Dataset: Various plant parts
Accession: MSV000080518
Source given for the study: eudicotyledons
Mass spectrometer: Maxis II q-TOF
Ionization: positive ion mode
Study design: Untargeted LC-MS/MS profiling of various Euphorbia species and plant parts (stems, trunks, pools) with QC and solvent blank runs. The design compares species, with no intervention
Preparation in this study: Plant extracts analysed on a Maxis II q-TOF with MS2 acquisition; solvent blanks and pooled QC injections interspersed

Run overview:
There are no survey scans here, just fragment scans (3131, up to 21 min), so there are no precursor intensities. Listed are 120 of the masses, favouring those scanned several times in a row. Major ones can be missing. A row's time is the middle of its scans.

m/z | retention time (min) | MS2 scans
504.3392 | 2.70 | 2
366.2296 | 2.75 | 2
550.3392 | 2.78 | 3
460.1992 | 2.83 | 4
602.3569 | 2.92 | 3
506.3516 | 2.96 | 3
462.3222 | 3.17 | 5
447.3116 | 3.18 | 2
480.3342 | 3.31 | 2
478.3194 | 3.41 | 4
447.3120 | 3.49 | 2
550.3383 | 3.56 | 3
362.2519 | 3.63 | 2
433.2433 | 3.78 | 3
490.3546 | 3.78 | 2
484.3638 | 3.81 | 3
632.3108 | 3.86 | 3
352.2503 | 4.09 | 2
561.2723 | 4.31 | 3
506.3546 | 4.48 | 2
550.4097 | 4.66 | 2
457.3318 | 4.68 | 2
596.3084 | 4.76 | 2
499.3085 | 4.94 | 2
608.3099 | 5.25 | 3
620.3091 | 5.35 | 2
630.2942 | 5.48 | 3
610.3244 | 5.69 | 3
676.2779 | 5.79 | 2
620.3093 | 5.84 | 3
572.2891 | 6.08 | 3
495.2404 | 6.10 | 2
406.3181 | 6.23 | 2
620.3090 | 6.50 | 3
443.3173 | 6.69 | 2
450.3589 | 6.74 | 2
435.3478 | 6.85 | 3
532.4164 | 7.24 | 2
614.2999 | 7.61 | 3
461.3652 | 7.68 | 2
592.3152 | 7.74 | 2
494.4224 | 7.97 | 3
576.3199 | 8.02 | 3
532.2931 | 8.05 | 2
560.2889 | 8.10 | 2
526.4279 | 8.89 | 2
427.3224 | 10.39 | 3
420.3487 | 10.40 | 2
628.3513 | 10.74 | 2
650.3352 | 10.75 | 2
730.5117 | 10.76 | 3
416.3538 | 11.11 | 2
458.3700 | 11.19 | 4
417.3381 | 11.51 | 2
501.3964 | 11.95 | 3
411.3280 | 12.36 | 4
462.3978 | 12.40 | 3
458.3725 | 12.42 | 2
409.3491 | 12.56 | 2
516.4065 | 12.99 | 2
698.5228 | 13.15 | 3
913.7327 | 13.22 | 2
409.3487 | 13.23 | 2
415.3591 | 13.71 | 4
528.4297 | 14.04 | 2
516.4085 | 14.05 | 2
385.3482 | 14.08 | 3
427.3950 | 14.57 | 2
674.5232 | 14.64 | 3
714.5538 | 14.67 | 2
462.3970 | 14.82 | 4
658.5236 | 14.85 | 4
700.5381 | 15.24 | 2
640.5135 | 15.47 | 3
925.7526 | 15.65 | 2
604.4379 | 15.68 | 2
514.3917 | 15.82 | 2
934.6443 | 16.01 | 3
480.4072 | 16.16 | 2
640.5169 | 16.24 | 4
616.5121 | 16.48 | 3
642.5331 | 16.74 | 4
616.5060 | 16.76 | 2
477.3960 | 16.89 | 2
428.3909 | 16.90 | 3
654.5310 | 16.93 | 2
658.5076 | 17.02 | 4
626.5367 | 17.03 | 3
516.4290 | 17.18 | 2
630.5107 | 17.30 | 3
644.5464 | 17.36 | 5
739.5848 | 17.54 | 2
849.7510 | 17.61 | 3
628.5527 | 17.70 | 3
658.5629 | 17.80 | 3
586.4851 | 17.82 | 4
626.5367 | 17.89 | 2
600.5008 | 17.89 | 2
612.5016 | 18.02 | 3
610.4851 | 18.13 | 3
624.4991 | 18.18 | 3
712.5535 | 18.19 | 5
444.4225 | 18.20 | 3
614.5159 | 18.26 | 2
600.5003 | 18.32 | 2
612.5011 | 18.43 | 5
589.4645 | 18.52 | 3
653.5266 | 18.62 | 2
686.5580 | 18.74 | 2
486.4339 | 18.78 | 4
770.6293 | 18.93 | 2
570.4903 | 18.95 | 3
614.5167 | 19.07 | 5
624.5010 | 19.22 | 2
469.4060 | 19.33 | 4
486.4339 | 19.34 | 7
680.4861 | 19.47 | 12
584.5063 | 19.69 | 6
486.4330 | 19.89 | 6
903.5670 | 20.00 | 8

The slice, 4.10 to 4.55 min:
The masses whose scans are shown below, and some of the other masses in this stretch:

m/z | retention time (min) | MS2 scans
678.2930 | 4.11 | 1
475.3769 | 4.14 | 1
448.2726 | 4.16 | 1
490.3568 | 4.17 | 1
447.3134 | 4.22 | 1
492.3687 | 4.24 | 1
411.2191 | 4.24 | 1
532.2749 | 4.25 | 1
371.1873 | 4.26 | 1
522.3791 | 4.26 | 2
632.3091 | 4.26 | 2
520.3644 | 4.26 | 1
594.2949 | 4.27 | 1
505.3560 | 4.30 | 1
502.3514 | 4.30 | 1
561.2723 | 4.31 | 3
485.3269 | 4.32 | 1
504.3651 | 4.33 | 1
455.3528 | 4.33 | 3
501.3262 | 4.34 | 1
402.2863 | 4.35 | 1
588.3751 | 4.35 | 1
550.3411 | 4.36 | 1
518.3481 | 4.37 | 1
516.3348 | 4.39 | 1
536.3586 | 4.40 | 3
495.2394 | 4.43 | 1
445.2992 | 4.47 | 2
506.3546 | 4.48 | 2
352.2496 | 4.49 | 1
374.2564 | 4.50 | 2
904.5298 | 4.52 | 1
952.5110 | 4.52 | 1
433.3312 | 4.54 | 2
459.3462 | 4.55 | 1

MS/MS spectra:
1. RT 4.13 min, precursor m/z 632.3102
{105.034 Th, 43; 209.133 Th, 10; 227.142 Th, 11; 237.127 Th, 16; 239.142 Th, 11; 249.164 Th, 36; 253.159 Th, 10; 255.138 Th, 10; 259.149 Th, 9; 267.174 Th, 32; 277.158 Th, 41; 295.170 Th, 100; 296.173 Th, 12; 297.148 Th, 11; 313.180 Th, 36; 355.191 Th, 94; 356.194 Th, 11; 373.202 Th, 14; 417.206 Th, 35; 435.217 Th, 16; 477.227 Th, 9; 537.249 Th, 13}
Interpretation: Ion C33H46NO11+, likely [M+NH4]+ of C33H42O11; structure open. Confidence 0.98.
Peak assignments: 537.249 = C31H37O8+; 435.217 = C27H31O5+; 373.202 = C22H29O5+; 355.191 = C22H27O4+; 313.180 = C20H25O3+; 297.148 = C19H21O3+; 295.170 = C20H23O2+; 277.158 = C20H21O+; 267.174 = C19H23O+; 259.149 = C20H19+; 255.138 = C17H19O2+; 253.159 = C18H21O+; 249.164 = C19H21+; 239.142 = C17H19O+; 237.127 = C17H17O+; 227.142 = C16H19O+; 209.133 = C16H17+; 105.034 = C7H5O+

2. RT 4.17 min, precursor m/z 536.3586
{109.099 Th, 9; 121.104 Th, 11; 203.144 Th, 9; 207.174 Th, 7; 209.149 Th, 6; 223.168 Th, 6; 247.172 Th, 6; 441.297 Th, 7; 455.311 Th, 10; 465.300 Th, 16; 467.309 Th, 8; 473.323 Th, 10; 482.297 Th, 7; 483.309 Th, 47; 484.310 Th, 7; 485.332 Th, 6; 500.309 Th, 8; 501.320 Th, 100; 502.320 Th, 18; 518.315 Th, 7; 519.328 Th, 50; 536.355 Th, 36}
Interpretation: Ion C30H50NO7+, likely [M+NH4]+ of C30H46O7; structure open. Confidence 0.92.
Peak assignments: 536.355 = precursor; 501.320 = C30H45O6+; 483.309 = C30H43O5+; 465.300 = C30H41O4+; 223.168 = C14H23O2+; 207.174 = C14H23O+; 203.144 = C14H19O+

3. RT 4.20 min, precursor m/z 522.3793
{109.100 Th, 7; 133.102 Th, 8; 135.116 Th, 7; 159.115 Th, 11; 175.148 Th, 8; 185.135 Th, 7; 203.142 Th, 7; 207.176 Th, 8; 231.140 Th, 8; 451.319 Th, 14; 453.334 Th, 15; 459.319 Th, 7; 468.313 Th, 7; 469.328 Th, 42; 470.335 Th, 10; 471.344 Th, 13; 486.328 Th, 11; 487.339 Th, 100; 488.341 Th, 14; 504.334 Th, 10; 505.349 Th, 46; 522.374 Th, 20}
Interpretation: Ion formula C30H52NO6+; adduct and structure open. This scan alone may not settle the call.

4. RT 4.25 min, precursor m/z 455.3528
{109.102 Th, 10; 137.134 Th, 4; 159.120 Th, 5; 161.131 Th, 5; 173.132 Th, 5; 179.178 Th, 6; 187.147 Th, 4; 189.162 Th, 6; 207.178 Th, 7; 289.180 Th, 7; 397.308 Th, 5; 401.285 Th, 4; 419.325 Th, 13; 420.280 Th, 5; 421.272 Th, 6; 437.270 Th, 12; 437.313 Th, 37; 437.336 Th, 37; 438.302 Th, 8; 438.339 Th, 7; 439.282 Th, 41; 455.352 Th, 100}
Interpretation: Ion formula probably C30H47O3+.

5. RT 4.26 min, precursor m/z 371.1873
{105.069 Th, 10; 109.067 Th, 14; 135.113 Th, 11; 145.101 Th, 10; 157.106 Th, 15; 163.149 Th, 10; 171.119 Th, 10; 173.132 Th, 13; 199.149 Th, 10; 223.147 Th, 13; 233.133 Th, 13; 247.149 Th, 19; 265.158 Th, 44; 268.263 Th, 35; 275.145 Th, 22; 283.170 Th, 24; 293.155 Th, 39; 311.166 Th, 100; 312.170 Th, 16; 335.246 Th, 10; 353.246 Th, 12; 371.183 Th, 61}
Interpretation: Ion formula C22H27O5+; adduct and structure open. Confidence 0.97.
Peak assignments: 371.183 = precursor; 311.166 = C20H23O3+; 293.155 = C20H21O2+; 283.170 = C19H23O2+; 265.158 = C19H21O+; 247.149 = C19H19+; 233.133 = C18H17+; 223.147 = C17H19+; 199.149 = C15H19+; 173.132 = C13H17+; 145.101 = C11H13+; 105.069 = C8H9+

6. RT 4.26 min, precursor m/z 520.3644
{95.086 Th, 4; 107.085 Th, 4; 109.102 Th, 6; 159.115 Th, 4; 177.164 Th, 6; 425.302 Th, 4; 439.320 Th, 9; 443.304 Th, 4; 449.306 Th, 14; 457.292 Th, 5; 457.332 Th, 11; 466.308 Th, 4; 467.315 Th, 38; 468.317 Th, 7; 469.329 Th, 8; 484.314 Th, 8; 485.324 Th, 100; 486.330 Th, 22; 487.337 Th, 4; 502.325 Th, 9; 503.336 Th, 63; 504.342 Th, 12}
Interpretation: Ion formula probably C30H50NO6+. This scan alone may not settle the call. Confidence 0.73.
Peak assignments: 503.336 = C30H47O6+; 485.324 = C30H45O5+; 467.315 = C30H43O4+; 457.332 = C29H45O4+; 457.292 = C28H41O5+; 449.306 = C30H41O3+; 439.320 = C29H43O3+; 177.164 = C13H21+; 109.102 = C8H13+; 107.085 = C8H11+; 95.086 = C7H11+

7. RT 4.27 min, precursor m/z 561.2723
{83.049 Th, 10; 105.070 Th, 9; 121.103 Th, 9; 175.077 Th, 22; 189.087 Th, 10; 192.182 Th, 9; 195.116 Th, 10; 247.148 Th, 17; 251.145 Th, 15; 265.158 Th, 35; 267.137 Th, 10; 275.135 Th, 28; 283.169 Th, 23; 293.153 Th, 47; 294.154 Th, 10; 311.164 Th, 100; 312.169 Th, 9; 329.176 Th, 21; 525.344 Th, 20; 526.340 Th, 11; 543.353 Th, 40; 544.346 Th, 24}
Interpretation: Ion formula probably C30H41O10+. This scan alone may not settle the call. Confidence 0.83.
Peak assignments: 329.176 = C20H25O4+; 311.164 = C20H23O3+; 293.153 = C20H21O2+; 283.169 = C19H23O2+; 267.137 = C18H19O2+; 265.158 = C19H21O+; 247.148 = C19H19+; 195.116 = C15H15+; 105.070 = C8H9+; 83.049 = C5H7O+

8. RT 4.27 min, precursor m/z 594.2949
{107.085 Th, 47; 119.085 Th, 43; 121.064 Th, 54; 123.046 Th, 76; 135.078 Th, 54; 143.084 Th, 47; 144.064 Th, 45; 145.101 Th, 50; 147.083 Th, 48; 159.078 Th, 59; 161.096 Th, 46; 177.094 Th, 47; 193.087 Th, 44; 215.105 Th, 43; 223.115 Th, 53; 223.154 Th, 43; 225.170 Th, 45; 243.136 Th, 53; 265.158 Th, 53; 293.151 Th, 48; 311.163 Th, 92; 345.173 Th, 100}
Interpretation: Ion formula probably C30H44NO11+. This scan alone may not settle the call.

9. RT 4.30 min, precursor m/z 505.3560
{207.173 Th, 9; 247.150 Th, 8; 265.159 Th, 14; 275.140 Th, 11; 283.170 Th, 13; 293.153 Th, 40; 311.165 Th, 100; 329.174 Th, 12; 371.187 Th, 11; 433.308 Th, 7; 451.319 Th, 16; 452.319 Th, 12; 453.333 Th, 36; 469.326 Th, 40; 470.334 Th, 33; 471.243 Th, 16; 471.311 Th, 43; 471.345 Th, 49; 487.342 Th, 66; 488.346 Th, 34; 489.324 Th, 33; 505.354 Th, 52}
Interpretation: Ion formula probably C30H49O6+.

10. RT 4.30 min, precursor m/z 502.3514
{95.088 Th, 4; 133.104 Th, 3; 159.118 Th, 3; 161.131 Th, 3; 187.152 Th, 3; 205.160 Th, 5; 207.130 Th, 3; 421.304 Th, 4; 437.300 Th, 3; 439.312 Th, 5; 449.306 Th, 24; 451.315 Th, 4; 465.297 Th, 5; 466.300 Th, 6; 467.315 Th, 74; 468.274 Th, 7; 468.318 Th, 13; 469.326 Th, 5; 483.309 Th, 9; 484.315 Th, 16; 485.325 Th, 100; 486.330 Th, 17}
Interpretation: Ion C30H48NO5+, likely [M+NH4]+ of C30H44O5; structure open. Confidence 0.83.
Peak assignments: 485.325 = C30H45O5+; 467.315 = C30H43O4+; 449.306 = C30H41O3+; 205.160 = C14H21O+

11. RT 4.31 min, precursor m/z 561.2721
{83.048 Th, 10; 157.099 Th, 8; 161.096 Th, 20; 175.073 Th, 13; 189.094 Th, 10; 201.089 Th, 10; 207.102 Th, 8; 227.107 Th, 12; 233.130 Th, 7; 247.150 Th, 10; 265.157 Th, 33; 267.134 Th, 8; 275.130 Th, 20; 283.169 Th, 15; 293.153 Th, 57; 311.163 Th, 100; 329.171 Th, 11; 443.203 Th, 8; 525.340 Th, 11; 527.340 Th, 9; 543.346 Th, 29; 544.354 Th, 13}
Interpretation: Ion formula probably C30H41O10+. This scan alone may not settle the call. Confidence 0.86.
Peak assignments: 311.163 = C20H23O3+; 293.153 = C20H21O2+; 283.169 = C19H23O2+; 265.157 = C19H21O+; 227.107 = C15H15O2+; 207.102 = C12H15O3+; 161.096 = C11H13O+; 83.048 = C5H7O+

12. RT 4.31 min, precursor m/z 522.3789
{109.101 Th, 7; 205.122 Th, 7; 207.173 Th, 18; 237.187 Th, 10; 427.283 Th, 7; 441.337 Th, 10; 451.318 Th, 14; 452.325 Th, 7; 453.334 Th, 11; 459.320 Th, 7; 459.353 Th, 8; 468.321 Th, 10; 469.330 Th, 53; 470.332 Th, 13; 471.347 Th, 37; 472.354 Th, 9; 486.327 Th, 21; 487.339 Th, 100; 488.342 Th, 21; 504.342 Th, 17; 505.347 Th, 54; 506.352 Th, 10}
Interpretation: Ion C30H52NO6+, likely [M+NH4]+ of C30H48O6; structure open. Confidence 0.91.
Peak assignments: 504.342 = C30H48O6+•; 487.339 = C30H47O5+; 469.330 = C30H45O4+; 468.321 = C30H44O4+•; 451.318 = C30H43O3+; 441.337 = C29H45O3+; 427.283 = C27H39O4+; 207.173 = C14H23O+; 205.122 = C13H17O2+; 109.101 = C8H13+

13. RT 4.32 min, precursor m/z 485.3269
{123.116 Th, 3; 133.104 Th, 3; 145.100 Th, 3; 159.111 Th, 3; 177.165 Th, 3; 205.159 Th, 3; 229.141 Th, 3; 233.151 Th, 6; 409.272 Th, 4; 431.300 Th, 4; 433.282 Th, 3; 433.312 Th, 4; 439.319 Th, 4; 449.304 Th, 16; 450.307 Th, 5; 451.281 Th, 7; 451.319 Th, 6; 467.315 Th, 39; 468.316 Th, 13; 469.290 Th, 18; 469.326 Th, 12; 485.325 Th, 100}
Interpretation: Ion formula probably C30H45O5+.

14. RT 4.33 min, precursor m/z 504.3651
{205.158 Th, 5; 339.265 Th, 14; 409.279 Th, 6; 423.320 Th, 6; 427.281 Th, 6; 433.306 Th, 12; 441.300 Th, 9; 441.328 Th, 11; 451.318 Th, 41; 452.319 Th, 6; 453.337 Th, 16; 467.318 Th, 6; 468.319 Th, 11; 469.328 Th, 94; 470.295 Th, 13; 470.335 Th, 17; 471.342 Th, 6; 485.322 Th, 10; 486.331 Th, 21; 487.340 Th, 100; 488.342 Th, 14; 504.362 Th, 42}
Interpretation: Losses from the precursor: H2O + NH3 to 469.328. Ranked ion formulas (unconfirmed): C25H50N3O7+ 0.60. If C25H50N3O7+: fragments: 487.340 C25H47N2O7+, 469.328 C25H45N2O6+, 451.318 C25H43N2O5+, 433.306 C25H41N2O4+, 427.281 C22H39N2O6+, 423.320 C24H43N2O4+, 339.265 C19H35N2O3+, 205.158 C14H21O+. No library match.

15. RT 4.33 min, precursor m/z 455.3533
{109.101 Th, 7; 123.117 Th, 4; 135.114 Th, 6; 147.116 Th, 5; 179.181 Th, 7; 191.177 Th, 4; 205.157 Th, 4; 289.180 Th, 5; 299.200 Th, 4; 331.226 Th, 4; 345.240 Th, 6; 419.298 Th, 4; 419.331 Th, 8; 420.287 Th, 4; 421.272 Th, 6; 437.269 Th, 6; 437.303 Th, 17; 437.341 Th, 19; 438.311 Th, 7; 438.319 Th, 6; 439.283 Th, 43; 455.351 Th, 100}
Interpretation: Ion formula C30H47O3+; adduct and structure open.

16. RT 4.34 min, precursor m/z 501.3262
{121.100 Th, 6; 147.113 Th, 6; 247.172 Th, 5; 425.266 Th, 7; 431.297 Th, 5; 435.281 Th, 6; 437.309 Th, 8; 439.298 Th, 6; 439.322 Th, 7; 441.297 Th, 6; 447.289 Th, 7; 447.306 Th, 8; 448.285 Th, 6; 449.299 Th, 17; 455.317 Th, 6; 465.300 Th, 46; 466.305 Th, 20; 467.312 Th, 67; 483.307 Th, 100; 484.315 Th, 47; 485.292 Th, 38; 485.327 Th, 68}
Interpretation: Ion formula probably C30H45O6+. This scan alone may not settle the call.

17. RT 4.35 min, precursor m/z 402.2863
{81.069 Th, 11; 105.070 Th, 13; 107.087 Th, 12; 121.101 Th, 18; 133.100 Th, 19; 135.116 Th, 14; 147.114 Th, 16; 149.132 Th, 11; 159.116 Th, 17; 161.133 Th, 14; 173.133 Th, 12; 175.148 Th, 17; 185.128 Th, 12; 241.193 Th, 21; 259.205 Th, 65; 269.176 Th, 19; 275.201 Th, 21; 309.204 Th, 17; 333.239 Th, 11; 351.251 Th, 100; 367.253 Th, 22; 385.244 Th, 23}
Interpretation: Ion C21H40NO6+, likely [M+NH4]+ of C21H36O6; structure open.

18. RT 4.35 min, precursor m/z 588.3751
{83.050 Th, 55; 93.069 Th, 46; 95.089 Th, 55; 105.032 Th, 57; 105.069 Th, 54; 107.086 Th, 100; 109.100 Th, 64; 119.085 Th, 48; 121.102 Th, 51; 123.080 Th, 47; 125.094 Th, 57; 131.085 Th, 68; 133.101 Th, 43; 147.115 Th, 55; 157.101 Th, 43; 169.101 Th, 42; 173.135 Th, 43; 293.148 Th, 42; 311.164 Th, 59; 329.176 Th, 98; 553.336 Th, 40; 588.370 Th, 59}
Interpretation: Ion formula probably C30H54NO10+. This ion alone may not settle the call. Confidence 0.71.
Peak assignments: 588.370 = precursor; 553.336 = C30H49O9+; 311.164 = C20H23O3+; 169.101 = C13H13+; 157.101 = C12H13+; 131.085 = C10H11+; 123.080 = C8H11O+; 119.085 = C9H11+; 107.086 = C8H11+; 105.069 = C8H9+; 93.069 = C7H9+

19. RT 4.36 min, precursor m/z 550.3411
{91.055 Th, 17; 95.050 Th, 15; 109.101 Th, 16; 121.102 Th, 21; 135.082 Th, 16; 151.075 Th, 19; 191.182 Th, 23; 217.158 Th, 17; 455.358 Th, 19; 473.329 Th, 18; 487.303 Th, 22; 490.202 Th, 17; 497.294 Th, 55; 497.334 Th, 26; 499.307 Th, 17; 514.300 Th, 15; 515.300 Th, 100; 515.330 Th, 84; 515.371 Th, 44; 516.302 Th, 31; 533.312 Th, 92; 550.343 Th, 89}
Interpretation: Losses from the precursor: NH3 to 533.312, H2O + NH3 to 515.300. Low-mass fragments fit 109.101 C8H13+, 95.050 C6H7O+, 91.055 C7H7+. Often a marker: 91.055 (benzyl or tropylium); isomers are possible. Ranked ion formulas (unconfirmed): C30H49ClN3O4+ 0.08. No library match.

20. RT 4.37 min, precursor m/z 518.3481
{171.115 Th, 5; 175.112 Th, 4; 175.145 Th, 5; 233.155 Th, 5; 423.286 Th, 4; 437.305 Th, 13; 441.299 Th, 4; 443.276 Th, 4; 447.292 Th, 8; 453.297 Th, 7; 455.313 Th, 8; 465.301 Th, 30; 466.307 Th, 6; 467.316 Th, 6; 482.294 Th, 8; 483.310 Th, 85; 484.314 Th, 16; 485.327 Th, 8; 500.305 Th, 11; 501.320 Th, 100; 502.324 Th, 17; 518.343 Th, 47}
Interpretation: Ion C30H48NO6+, likely [M+NH4]+ of C30H44O6; structure open. Confidence 0.93.
Peak assignments: 518.343 = precursor; 501.320 = C30H45O6+; 483.310 = C30H43O5+; 465.301 = C30H41O4+; 455.313 = C29H43O4+; 453.297 = C29H41O4+; 447.292 = C30H39O3+; 441.299 = C28H41O4+; 437.305 = C29H41O3+

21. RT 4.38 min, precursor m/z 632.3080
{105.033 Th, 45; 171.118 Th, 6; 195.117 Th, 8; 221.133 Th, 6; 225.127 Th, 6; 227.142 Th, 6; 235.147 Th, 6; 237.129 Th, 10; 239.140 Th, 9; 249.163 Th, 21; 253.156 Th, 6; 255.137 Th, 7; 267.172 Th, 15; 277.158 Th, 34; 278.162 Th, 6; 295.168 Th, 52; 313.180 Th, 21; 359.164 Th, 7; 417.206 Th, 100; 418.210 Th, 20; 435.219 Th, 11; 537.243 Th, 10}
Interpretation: Ion C33H46NO11+, likely [M+NH4]+ of C33H42O11; structure open. Confidence 0.98. Class: Prenol lipids.
Peak assignments: 313.180 = C20H25O3+; 295.168 = C20H23O2+; 277.158 = C20H21O+; 255.137 = C17H19O2+; 249.163 = C19H21+; 235.147 = C18H19+; 227.142 = C16H19O+; 225.127 = C16H17O+; 221.133 = C17H17+; 195.117 = C15H15+; 105.033 = C7H5O+

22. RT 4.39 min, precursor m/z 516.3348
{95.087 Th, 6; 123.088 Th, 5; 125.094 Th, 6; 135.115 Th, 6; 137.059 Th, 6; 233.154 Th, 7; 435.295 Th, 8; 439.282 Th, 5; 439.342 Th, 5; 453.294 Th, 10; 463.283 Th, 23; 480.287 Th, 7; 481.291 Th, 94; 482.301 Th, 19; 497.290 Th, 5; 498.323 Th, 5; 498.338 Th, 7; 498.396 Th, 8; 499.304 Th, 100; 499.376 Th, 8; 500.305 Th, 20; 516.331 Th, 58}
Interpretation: Ion formula C30H46NO6+; adduct and structure open. Confidence 0.92.
Peak assignments: 516.331 = precursor; 499.304 = C30H43O6+; 498.323 = C30H44NO5+; 482.301 = C30H42O5+•; 463.283 = C30H39O4+; 439.282 = C28H39O4+; 233.154 = C15H21O2+; 137.059 = C8H9O2+

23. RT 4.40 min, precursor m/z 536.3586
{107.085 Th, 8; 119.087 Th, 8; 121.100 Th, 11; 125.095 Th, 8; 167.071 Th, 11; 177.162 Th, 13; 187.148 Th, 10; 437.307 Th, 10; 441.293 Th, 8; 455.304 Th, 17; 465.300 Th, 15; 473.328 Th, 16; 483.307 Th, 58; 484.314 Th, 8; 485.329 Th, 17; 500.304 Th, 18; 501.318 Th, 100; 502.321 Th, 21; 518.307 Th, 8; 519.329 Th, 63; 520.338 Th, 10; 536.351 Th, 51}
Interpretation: Losses from the precursor: NH3 to 519.329, H2O + NH3 to 501.318. Low-mass fragments fit 107.085 C8H11+. Formula: undetermined. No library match.

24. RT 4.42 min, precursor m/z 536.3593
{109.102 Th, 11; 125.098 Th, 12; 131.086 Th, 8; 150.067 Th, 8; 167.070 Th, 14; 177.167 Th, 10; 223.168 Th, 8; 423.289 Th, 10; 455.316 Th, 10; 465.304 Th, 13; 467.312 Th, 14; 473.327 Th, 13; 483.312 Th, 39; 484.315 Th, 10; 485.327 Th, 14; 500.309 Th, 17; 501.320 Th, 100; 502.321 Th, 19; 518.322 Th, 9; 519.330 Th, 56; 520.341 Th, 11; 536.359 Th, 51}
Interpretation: Ion formula probably C30H50NO7+. Confidence 0.79.
Peak assignments: 536.359 = precursor; 520.341 = C30H48O7+•; 519.330 = C30H47O7+; 501.320 = C30H45O6+; 483.312 = C30H43O5+; 473.327 = C29H45O5+; 455.316 = C29H43O4+; 423.289 = C28H39O3+; 223.168 = C14H23O2+; 167.070 = C9H11O3+; 131.086 = C10H11+; 109.102 = C8H13+

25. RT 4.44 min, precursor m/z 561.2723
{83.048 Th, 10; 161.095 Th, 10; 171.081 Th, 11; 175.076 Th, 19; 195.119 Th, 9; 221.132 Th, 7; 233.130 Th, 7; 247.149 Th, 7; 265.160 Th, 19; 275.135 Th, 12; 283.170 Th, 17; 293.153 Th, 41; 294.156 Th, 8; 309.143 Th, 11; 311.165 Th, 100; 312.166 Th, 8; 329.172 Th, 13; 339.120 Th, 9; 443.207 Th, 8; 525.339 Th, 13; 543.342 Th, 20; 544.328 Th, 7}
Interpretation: Ion formula probably C30H41O10+. Confidence 0.89.
Peak assignments: 443.207 = C25H31O7+; 311.165 = C20H23O3+; 293.153 = C20H21O2+; 283.170 = C19H23O2+; 265.160 = C19H21O+; 247.149 = C19H19+; 221.132 = C17H17+; 175.076 = C11H11O2+; 171.081 = C12H11O+; 83.048 = C5H7O+

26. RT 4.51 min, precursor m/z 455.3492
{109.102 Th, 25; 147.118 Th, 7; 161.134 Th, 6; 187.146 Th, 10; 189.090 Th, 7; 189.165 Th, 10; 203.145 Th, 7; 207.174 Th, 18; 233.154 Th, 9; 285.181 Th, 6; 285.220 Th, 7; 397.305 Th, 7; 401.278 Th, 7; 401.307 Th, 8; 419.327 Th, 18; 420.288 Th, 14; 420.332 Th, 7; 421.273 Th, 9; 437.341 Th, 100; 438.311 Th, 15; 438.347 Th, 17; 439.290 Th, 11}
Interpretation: Losses from the precursor: 2 H2O to 419.327. Low-mass fragments fit 147.118 C11H15+, 109.102 C8H13+. Formula: undetermined. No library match.

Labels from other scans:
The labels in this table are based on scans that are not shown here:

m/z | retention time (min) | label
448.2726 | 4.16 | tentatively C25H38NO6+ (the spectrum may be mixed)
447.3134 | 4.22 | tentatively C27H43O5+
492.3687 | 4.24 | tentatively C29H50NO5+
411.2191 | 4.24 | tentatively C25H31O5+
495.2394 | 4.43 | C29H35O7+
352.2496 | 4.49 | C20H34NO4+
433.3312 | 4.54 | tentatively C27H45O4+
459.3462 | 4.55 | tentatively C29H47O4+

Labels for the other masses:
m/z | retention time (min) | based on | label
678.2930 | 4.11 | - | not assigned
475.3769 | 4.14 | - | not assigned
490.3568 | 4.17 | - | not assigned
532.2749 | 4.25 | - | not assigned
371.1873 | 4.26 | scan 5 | C22H27O5+
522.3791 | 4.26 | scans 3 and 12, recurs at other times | probably C30H48O6 [M+NH4]+ (perhaps background, or a peak's tail)
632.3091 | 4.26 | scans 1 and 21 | probably C33H42O11 [M+NH4]+
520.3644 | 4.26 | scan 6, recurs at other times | tentatively C30H50NO6+ (perhaps background, or a peak's tail)
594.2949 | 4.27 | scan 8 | tentatively C30H44NO11+
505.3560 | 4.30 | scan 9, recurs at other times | tentatively C30H49O6+ (perhaps background, or a peak's tail)
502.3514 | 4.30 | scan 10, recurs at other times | probably C30H44O5 [M+NH4]+ (perhaps background, or a peak's tail)
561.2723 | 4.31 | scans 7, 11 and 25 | tentatively C30H41O10+
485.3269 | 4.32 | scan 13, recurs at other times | tentatively C30H45O5+ (perhaps background, or a peak's tail)
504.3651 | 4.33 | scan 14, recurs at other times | not assigned (perhaps background, or a peak's tail)
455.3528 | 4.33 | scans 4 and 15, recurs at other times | tentatively C30H47O3+ (perhaps background, or a peak's tail)
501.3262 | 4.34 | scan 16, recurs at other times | tentatively C30H45O6+ (perhaps background, or a peak's tail)
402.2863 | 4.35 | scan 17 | probably C21H36O6 [M+NH4]+
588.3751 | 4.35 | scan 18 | tentatively C30H54NO10+
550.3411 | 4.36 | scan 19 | not assigned
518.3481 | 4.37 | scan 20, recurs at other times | probably C30H44O6 [M+NH4]+ (perhaps background, or a peak's tail)
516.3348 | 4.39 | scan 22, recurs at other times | C30H46NO6+ (perhaps background, or a peak's tail)
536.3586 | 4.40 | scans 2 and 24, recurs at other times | probably C30H46O7 [M+NH4]+ (perhaps background, or a peak's tail)
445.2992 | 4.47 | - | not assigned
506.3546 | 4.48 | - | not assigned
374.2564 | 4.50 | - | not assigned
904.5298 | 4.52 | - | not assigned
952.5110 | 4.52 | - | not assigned